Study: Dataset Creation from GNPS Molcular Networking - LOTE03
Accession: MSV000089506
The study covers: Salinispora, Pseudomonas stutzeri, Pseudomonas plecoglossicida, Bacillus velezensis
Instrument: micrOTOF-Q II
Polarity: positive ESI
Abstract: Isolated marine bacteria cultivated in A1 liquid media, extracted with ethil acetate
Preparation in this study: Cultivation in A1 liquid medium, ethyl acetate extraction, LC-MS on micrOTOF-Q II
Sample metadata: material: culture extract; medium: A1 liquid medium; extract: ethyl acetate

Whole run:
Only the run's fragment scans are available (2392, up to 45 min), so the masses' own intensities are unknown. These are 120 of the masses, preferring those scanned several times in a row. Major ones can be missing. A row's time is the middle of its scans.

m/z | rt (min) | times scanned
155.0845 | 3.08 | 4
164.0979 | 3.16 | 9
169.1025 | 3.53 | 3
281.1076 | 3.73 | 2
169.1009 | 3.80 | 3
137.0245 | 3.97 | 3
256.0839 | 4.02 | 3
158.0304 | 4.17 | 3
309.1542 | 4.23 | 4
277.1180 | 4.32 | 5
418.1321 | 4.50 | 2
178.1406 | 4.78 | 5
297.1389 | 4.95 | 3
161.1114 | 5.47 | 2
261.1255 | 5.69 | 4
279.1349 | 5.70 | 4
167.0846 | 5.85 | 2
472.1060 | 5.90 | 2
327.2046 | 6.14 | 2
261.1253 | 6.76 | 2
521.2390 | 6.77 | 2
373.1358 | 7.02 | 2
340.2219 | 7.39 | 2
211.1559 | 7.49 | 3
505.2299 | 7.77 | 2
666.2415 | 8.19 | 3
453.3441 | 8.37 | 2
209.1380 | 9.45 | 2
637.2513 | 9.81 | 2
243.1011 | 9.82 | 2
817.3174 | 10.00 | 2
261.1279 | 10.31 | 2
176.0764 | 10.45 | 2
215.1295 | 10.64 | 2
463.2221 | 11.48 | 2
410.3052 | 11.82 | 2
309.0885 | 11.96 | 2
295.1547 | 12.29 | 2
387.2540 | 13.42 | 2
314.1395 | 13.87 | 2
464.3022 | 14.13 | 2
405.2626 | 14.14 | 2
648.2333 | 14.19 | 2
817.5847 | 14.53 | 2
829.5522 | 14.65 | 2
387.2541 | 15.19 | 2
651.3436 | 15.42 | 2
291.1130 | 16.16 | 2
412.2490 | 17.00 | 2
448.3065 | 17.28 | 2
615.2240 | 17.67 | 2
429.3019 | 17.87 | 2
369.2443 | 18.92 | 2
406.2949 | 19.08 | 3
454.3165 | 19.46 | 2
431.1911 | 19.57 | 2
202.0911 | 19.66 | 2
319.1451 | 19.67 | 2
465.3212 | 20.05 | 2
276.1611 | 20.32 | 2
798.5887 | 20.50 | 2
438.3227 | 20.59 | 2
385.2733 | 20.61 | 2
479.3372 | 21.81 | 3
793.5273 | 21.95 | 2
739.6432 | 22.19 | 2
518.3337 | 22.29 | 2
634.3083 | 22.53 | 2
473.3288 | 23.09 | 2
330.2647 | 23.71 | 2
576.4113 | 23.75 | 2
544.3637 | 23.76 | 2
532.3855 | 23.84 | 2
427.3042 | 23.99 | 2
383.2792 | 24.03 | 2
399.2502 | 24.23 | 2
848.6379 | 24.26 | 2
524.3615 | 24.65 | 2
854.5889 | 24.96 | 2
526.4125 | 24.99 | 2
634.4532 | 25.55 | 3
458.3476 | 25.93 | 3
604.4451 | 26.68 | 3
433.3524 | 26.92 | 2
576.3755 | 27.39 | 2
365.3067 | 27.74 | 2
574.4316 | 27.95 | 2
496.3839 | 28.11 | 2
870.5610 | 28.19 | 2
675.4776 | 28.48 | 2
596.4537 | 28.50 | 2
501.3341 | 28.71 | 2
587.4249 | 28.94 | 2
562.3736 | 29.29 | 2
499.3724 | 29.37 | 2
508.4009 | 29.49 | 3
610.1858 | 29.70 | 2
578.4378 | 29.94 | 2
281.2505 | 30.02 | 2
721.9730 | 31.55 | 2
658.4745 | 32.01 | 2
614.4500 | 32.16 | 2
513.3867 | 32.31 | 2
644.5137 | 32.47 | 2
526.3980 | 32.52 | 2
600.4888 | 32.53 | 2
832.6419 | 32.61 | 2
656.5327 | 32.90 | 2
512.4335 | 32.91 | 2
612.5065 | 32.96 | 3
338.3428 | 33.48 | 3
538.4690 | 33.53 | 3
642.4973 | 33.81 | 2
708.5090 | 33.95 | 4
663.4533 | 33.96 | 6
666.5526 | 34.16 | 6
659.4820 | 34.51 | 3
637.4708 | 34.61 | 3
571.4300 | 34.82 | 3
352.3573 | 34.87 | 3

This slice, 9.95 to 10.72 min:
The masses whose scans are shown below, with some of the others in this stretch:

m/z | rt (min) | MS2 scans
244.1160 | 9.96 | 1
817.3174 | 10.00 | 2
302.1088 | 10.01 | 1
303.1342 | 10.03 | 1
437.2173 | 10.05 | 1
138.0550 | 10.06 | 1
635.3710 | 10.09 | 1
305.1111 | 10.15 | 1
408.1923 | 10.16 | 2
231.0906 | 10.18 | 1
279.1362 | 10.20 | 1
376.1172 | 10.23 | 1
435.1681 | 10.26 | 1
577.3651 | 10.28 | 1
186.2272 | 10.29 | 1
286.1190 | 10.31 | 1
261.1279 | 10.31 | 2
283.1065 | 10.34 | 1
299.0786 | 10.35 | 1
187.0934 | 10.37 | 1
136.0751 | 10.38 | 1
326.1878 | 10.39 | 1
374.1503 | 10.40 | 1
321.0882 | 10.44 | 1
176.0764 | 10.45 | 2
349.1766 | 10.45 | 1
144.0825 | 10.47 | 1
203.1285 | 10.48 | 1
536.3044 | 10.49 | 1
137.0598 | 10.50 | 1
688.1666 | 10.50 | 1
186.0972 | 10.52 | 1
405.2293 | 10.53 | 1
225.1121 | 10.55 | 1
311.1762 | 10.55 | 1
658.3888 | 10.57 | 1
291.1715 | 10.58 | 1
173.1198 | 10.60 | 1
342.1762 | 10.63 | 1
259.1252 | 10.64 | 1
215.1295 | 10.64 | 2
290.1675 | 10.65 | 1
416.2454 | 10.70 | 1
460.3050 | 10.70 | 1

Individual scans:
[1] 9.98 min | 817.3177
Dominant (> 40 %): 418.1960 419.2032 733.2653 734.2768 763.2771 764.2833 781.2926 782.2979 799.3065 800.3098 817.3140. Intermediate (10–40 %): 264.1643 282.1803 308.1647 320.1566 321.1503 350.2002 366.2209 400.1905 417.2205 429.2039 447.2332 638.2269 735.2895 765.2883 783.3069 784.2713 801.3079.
Losses from the precursor: H2O to 799.3065, 2 H2O to 781.2926.

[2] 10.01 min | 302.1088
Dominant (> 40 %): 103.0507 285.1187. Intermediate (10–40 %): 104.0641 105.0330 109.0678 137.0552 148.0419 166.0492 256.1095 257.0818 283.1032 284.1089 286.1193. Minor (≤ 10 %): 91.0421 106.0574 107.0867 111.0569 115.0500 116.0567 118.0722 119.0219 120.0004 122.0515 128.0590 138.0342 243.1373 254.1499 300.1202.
By mass alone: 115.0500 C4H7N2O2+, 107.0867 C8H11+.

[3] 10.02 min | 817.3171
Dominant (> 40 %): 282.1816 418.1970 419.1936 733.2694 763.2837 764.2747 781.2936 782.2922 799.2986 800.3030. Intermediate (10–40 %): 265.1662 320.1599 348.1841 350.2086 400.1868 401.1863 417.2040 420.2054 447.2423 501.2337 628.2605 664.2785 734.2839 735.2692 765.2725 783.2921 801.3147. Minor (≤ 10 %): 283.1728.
Losses from the precursor: 2 H2O to 781.2936, 3 H2O to 763.2837.

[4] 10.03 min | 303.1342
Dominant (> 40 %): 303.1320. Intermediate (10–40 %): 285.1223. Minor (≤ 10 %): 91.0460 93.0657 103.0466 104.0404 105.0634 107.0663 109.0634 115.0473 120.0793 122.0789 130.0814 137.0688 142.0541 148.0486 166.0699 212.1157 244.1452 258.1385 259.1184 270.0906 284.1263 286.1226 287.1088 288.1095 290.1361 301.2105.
Tentative composition C16H19N2O4+. Confidence 0.58.
Peak assignments: 93.0657 C2H9N2O2+; 285.1223 C16H17N2O3+ (loss of H2O); 288.1095 C15H16N2O4+•; 303.1320 C16H19N2O4+ (precursor)

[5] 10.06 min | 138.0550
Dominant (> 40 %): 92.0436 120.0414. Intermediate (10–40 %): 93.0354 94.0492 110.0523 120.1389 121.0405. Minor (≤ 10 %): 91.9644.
The ion is C7H8NO2+. Much of the strong signal is not assigned to this ion.

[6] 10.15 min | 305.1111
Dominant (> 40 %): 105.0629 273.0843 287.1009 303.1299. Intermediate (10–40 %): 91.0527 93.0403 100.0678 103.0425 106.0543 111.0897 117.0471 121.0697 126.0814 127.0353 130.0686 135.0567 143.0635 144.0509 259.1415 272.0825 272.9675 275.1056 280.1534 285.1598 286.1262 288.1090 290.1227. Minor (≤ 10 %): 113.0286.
Losses from the precursor: H2O to 287.1009, CH4O to 273.0843.

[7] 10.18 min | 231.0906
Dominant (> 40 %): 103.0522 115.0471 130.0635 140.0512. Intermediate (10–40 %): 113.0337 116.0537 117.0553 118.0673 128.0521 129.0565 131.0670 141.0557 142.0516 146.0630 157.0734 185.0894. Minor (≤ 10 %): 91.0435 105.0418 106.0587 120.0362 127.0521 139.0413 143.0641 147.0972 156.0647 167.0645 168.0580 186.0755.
By mass alone: 113.0337 C4H5N2O2+.

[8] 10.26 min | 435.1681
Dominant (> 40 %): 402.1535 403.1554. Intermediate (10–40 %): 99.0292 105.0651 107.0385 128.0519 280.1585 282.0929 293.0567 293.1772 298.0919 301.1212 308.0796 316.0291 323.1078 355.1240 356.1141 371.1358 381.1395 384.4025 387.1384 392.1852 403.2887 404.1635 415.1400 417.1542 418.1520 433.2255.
By mass alone: 105.0651 C3H9N2O2+.

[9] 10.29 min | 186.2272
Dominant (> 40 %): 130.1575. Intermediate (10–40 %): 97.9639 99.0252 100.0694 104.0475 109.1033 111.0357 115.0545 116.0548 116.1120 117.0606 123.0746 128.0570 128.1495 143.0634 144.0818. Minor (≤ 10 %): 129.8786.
Unassigned.

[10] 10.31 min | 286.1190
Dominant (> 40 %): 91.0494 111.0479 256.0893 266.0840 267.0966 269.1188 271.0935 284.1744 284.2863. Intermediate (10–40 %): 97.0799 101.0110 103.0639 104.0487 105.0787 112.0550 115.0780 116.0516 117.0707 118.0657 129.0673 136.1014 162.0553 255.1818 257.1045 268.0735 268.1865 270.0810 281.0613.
By mass alone: 118.0657 C8H8N+, 117.0707 C9H9+.

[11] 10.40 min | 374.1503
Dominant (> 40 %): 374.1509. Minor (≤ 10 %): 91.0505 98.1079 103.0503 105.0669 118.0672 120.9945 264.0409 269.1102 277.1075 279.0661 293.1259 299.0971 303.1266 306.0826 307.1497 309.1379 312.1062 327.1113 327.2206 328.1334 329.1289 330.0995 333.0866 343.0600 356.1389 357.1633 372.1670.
Losses from the precursor: H2O to 356.1389, CH3NO to 329.1289.

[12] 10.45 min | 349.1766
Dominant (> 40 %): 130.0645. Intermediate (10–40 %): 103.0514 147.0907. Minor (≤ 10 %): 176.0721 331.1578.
Tentative composition C18H25N2O5+. Confidence 0.51.
Peak assignments: 103.0514 C3H7N2O2+; 130.0645 C9H8N+

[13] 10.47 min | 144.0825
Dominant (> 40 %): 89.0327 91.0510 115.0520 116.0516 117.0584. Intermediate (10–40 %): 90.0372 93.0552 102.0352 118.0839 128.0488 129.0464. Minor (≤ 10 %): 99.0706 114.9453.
Losses from the precursor: C2H4 to 116.0516, C3H6 to 102.0352.

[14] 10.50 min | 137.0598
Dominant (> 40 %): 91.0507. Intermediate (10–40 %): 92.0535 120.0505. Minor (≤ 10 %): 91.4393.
C8H9O2+; most likely C8H8O2 as [M+H]+. No structure assigned.

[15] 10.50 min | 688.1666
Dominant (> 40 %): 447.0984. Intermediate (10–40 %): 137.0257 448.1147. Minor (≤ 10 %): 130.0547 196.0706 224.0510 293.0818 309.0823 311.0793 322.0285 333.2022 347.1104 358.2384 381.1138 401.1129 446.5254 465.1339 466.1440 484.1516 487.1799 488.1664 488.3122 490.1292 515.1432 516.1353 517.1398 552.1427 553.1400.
Tentative composition C30H30N3O16+.

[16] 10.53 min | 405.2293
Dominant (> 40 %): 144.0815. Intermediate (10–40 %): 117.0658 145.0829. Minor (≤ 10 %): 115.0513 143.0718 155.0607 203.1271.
Tentative composition C24H29N4O2+. Confidence 0.86.
Peak assignments: 117.0658 C4H9N2O2+; 144.0815 C10H10N+

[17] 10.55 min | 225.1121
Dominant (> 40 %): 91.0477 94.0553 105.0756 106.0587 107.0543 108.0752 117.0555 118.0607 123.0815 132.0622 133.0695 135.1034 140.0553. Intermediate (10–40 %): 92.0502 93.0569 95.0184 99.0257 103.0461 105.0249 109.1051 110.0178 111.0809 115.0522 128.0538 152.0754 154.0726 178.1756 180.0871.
By mass alone: 123.0815 C8H11O+, 117.0555 C5H9O3+.

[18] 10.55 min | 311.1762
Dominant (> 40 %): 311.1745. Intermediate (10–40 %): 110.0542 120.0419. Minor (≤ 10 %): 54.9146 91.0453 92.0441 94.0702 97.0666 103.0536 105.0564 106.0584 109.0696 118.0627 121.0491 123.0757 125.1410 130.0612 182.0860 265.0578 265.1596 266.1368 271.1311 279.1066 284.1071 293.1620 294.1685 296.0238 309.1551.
C19H23N2O2+; most likely C19H22N2O2 as [M+H]+. No structure assigned.

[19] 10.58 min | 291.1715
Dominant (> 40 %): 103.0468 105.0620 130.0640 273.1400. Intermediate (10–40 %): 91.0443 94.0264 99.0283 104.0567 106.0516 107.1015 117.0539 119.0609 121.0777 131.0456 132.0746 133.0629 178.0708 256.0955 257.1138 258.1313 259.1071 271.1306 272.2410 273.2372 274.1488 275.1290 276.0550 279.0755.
Tentative composition C16H23N2O3+. Much of the strong signal is not assigned to this ion.

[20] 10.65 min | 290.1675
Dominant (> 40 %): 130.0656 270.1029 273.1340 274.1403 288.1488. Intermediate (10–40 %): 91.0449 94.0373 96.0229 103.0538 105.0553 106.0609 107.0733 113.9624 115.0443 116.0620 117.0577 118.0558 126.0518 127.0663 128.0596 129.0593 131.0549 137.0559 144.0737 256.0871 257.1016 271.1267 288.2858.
By mass alone: 130.0656 C9H8N+, 105.0553 C4H9O3+, 103.0538 C8H7+. Often a marker: 130.0656 (indole methylene); isomers are possible.

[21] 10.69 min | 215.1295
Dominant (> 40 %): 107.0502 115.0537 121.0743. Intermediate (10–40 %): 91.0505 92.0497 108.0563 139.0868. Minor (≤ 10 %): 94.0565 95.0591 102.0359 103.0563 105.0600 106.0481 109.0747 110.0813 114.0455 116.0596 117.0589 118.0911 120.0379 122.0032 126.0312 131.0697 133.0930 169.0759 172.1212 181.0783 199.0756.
By mass alone: 92.0497 C6H6N+.

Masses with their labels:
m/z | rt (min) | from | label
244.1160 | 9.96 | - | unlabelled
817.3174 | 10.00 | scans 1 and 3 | unlabelled
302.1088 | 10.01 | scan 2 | unlabelled
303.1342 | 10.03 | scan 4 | tentatively C16H19N2O4+
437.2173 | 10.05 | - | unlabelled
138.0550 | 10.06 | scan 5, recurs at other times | probably C7H8NO2+ (the spectrum may be mixed) (perhaps background, or a peak's tail)
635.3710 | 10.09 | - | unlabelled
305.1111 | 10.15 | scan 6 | unlabelled
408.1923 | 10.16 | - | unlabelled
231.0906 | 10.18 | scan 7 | unlabelled
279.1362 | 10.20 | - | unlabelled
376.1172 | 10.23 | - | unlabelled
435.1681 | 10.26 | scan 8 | unlabelled
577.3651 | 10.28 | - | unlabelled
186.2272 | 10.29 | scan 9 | unlabelled
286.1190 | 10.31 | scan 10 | unlabelled
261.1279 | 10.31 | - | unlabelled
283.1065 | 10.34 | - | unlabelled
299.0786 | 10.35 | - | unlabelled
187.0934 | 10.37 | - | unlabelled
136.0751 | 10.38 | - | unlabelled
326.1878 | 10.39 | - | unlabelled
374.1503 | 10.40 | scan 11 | unlabelled
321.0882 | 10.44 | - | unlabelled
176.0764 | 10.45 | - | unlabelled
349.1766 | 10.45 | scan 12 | tentatively C18H25N2O5+
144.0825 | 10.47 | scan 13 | unlabelled
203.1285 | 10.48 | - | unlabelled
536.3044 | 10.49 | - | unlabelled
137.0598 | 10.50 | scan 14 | probably C8H8O2 [M+H]+
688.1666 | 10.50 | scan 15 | tentatively C30H30N3O16+
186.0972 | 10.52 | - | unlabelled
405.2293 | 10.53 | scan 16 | tentatively C24H29N4O2+
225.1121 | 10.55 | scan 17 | unlabelled
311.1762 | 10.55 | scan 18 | probably C19H22N2O2 [M+H]+
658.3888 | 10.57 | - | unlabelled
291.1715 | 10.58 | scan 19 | tentatively C16H23N2O3+ (the spectrum may be mixed)
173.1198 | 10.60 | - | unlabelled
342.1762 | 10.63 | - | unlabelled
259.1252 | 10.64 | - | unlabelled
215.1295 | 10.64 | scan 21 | unlabelled
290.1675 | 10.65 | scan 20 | unlabelled
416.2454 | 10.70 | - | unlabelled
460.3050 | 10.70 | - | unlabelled